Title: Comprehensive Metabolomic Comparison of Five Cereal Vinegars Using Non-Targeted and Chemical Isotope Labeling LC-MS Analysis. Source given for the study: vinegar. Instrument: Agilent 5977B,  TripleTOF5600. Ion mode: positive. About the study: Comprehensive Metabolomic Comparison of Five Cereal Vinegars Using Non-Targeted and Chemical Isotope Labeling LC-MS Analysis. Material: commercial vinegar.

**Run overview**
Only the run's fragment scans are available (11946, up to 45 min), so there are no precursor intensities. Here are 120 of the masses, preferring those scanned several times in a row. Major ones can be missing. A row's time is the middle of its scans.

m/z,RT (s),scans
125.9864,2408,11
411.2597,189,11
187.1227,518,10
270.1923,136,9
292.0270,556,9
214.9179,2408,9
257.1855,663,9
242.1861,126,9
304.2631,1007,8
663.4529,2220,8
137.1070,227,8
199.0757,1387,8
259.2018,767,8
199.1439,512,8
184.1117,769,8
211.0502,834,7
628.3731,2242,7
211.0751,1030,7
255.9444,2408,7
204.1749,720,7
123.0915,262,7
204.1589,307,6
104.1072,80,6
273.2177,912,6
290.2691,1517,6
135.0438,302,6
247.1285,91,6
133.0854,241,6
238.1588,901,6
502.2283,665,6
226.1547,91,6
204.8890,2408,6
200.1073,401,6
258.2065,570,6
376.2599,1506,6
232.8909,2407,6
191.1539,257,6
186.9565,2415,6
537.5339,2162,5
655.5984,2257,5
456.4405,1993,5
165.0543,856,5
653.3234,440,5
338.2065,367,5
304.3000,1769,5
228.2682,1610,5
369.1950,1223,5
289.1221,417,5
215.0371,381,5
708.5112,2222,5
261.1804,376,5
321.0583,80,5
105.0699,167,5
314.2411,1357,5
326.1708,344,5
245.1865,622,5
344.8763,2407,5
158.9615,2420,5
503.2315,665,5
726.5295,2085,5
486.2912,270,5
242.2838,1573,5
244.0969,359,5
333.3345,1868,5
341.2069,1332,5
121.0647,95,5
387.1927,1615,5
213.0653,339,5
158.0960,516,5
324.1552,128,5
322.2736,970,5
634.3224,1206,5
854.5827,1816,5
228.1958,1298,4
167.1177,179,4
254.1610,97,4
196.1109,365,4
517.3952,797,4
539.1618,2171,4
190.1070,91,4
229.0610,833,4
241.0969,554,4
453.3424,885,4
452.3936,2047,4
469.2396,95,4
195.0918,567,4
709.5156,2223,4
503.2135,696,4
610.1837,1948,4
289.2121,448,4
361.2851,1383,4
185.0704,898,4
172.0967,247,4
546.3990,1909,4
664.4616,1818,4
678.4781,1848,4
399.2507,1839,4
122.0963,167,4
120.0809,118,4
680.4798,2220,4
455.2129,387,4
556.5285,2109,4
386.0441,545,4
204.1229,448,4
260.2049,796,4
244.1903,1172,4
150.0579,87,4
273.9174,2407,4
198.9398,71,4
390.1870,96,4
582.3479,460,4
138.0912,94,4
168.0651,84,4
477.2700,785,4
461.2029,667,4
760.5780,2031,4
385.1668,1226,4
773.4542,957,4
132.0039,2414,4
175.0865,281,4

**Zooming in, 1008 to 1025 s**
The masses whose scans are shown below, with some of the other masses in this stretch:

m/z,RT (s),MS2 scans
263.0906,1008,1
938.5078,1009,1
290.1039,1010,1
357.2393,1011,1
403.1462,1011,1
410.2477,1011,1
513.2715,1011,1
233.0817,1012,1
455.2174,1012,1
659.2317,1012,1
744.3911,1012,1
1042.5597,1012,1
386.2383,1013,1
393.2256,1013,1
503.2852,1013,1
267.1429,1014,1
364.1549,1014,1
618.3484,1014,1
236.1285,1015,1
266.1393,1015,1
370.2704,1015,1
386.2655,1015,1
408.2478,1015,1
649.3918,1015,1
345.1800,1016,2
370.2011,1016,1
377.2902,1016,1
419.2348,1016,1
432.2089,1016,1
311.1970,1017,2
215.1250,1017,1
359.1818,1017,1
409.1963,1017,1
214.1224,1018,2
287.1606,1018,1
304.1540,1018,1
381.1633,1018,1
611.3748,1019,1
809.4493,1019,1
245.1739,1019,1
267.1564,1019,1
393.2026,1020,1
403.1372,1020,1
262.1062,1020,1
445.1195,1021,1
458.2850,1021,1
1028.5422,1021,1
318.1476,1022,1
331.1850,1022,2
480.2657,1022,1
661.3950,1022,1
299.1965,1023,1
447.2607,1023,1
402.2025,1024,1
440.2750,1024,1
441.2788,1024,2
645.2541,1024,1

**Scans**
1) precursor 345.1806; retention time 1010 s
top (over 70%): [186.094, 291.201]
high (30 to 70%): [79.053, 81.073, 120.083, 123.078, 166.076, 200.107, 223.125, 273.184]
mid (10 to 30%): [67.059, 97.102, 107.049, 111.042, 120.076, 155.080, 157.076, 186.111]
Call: Low-mass fragments fit 97.102 C7H13+.

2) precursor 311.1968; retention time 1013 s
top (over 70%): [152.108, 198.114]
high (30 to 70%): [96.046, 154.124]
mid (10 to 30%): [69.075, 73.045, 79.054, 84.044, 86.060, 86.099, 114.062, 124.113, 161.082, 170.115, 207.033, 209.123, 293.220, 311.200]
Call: Low-mass fragments fit 154.124 C9H16NO+, 124.113 C8H14N+, 86.060 C4H8NO+, 84.044 C4H6NO+, 79.054 C6H7+.

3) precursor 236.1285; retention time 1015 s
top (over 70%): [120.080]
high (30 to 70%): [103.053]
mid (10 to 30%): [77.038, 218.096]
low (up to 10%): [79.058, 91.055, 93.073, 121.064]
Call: C13H18NO3+; most likely C13H17NO3 as [M+H]+. No structure assigned. Estimated probability 0.99. Likely class: Carboxylic acids and derivatives.
Chance of each structure for C13H17NO3 [M+H]+: 2-(2-methylpropanoylamino)-3-phenylpropanoic acid, CC(C)C(=O)NC(Cc1ccccc1)C(=O)O: 0.47; Phe-C4:0, CCCC(=O)NC(Cc1ccccc1)C(=O)O: 0.03; other: 0.50
Peak assignments: 218.096 C13H14O3+•; 121.064 C8H9O+; 120.080 C8H10N+; 91.055 C7H7+; 77.038 C6H5+

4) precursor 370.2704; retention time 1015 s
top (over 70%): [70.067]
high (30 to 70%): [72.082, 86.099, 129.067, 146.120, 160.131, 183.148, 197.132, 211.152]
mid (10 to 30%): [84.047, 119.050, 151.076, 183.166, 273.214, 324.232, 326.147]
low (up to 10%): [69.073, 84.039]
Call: Ion formula probably C19H36N3O4+. This scan alone may not settle the call.

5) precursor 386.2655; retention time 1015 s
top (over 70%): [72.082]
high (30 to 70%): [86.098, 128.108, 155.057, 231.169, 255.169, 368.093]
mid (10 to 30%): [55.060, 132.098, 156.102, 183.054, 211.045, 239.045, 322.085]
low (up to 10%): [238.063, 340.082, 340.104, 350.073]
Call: The ion is C19H36N3O5+. Another ion of the same compound would help confirm this.

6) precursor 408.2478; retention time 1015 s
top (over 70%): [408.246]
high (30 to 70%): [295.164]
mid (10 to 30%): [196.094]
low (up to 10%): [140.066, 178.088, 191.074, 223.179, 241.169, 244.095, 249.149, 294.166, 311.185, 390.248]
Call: C19H35N3NaO5+; most likely C19H35N3O5 as [M+Na]+. No structure assigned. Estimated probability 0.96.
Peak assignments: 408.246 C19H35N3NaO5+ (precursor); 295.164 C13H24N2NaO4+; 294.166 C14H25NNaO4+; 249.149 C15H21O3+; 244.095 C9H14N3O5+

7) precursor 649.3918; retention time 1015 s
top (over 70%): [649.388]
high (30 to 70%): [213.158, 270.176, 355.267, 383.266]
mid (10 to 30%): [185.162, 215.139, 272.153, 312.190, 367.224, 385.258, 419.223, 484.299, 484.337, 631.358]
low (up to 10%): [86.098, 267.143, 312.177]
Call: Unassigned.

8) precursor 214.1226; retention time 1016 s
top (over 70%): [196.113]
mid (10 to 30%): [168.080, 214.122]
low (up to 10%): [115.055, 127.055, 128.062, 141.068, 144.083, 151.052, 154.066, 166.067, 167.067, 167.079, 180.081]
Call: C14H16NO+; most likely C14H15NO as [M+H]+. No structure assigned. Estimated probability 0.96.
Peak assignments: 214.122 C14H16NO+ (precursor); 196.113 C14H14N+ loss of H2O; 168.080 C12H10N+ loss of C2H6O; 154.066 C11H8N+ loss of C3H8O; 127.055 C10H7+ loss of C4H9NO; 115.055 C9H7+ loss of C5H9NO

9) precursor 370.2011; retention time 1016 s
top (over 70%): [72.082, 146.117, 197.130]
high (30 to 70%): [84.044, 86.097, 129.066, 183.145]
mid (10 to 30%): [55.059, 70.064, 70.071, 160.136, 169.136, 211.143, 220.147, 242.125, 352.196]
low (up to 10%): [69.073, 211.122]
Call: Ion formula probably C22H28NO4+.

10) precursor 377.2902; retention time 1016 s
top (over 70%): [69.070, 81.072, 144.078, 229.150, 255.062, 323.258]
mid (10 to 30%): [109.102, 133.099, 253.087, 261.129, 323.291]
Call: Precursor loses 3 H2O to 323.258. Low-mass fragments fit 109.102 C8H13+, 69.070 C5H9+.

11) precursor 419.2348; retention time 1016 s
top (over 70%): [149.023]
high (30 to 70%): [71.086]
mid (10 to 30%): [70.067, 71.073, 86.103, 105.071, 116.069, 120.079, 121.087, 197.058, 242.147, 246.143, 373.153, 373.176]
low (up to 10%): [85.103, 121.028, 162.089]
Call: C22H32N3O5+; most likely C22H31N3O5 as [M+H]+. No structure assigned. The selected precursor is its M+1 isotope peak. Estimated probability 0.79.

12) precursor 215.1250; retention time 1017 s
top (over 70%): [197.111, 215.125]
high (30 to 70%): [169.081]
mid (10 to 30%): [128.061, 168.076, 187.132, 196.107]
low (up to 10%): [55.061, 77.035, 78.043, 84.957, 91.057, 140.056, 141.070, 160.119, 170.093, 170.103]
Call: Ion formula probably C14H16NO+. The selected precursor is its M+1 isotope peak.

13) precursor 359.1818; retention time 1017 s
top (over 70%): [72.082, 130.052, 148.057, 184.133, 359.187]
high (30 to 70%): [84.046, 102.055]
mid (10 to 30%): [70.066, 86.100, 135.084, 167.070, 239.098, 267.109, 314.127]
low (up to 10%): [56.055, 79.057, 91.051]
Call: Low-mass fragments fit 102.055 C4H8NO2+, 84.046 C4H6NO+, 70.066 C4H8N+.

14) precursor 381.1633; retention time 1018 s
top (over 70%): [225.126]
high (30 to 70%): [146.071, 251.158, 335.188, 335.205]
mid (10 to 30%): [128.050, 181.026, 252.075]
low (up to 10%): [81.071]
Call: C16H26N2NaO7+; most likely C16H26N2O7 as [M+Na]+. No structure assigned. Estimated probability 0.92. Likely class: Carboxylic acids and derivatives. Another ion of the same compound would help confirm this.
Peak assignments: 225.126 C14H18NaO+; 128.050 C9H6N+; 81.071 C6H9+

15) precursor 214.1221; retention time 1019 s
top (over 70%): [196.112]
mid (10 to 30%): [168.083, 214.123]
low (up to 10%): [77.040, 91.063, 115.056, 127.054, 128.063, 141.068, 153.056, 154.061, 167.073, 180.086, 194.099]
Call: C14H16NO+; most likely C14H15NO as [M+H]+. No structure assigned. Estimated probability 0.97. Likely class: Pyridines and derivatives.
Peak assignments: 214.123 C14H16NO+ (precursor); 196.112 C14H14N+ loss of H2O; 127.054 C10H7+ loss of C4H9NO

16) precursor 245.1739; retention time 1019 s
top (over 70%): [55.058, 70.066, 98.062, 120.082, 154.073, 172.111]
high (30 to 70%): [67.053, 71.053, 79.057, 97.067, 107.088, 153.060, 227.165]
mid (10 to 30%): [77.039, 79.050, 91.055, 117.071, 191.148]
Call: Precursor loses H2O to 227.165. Low-mass fragments fit 120.082 C8H10N+, 70.066 C4H8N+.

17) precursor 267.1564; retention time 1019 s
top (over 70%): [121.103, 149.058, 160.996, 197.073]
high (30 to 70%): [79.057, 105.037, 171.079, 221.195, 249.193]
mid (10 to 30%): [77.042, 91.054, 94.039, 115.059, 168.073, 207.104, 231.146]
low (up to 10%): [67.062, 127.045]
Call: No annotation.

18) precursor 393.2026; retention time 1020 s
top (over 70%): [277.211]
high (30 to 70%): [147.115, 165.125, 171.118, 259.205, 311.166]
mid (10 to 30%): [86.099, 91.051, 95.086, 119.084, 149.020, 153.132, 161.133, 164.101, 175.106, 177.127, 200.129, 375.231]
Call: Low-mass fragments fit 171.118 C13H15+, 161.133 C12H17+, 95.086 C7H11+.

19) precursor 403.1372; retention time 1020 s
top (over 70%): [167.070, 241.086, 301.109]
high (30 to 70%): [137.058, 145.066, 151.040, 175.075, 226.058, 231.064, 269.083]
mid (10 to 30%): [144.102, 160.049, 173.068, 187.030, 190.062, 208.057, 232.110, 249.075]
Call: Ion formula probably C21H23O8+. Estimated probability 0.54.
Peak assignments: 301.109 C17H17O5+; 269.083 C16H13O4+; 249.075 C13H13O5+; 241.086 C15H13O3+; 232.110 C14H16O3+•; 190.062 C11H10O3+•; 175.075 C11H11O2+; 167.070 C9H11O3+; 151.040 C8H7O3+; 145.066 C10H9O+

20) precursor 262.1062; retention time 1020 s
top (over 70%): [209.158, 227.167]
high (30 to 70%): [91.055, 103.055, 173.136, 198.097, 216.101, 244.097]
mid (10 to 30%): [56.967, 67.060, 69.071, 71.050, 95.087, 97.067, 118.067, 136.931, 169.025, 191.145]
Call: C14H16NO4+; most likely C14H15NO4 as [M+H]+. No structure assigned. Much of the strong signal is not assigned to this ion.

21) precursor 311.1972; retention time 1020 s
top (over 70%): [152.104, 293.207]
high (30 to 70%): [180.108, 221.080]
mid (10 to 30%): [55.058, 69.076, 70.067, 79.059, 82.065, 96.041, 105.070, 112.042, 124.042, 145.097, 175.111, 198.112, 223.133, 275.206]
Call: Low-mass fragments fit 105.070 C8H9+, 82.065 C5H8N+.

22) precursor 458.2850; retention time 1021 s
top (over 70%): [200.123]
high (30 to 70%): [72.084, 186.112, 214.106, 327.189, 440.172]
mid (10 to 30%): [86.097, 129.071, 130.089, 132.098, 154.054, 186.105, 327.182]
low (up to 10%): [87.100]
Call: Ion formula probably C22H40N3O7+. Another ion of the same compound would help confirm this.

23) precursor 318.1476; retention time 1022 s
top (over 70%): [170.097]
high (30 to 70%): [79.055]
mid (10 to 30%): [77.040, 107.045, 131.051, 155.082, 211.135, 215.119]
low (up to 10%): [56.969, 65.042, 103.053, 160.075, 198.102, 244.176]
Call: Low-mass fragments fit 170.097 C12H12N+, 79.055 C6H7+. Formula candidates: C13H24N3O4S+, score 0.22.

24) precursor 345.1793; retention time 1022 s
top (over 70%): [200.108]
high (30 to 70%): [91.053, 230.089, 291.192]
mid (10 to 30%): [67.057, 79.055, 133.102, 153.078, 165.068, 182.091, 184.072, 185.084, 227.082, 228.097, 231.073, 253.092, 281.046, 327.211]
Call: Low-mass fragments fit 133.102 C10H13+, 79.055 C6H7+.

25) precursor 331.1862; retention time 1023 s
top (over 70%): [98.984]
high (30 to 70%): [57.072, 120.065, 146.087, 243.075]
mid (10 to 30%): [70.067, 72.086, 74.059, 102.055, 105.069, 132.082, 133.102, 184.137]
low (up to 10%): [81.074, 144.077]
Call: Low-mass fragments fit 133.102 C10H13+, 120.065 C4H10NO3+, 102.055 C4H8NO2+.

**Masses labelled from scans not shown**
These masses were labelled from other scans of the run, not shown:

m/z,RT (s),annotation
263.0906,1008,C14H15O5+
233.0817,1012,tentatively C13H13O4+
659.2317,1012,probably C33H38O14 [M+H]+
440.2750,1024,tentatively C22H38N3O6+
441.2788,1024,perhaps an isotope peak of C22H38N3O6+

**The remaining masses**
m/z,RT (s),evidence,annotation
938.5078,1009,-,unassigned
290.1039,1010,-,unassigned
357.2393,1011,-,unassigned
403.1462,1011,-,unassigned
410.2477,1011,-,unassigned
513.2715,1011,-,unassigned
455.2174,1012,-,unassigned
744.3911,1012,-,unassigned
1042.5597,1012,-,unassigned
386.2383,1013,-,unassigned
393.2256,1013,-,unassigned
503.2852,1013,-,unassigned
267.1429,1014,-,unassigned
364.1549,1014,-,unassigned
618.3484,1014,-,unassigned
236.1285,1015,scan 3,probably C13H17NO3 [M+H]+
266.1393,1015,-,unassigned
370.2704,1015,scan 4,tentatively C19H36N3O4+
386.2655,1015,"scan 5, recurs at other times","probably C19H36N3O5+ (perhaps background, or a peak's tail)"
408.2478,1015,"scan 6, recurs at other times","probably C19H35N3O5 [M+Na]+ (perhaps background, or a peak's tail)"
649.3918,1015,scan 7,unassigned
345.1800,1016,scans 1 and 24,unassigned
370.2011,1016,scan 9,tentatively C22H28NO4+
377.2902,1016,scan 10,unassigned
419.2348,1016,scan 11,perhaps an isotope peak of C22H32N3O5+
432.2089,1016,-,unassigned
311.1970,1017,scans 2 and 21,unassigned
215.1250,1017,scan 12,perhaps an isotope peak of C14H16NO+
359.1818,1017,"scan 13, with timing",probably [M+H]+ of the molecule that gives 381.1633 (C16H26N2O7)
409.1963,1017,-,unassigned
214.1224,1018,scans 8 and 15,probably C14H15NO [M+H]+
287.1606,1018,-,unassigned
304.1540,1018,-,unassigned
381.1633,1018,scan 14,probably C16H26N2O7 [M+Na]+
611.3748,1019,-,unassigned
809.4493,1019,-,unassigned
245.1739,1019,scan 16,unassigned
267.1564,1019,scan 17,unassigned
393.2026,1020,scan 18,unassigned
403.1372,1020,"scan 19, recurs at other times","tentatively C21H23O8+ (perhaps background, or a peak's tail)"
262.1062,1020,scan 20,probably C14H15NO4 [M+H]+ (the spectrum may be mixed)
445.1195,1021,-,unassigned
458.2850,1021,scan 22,tentatively C22H40N3O7+
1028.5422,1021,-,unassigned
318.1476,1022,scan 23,unassigned
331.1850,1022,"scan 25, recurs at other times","unassigned (perhaps background, or a peak's tail)"
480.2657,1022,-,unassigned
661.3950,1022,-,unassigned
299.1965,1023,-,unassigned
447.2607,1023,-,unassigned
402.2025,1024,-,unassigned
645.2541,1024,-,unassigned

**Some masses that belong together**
- At 1018 s, 2 masses probably come from one molecule, C16H26N2O7: 381.1633 [M+Na]+ and 359.1818 [M+H]+.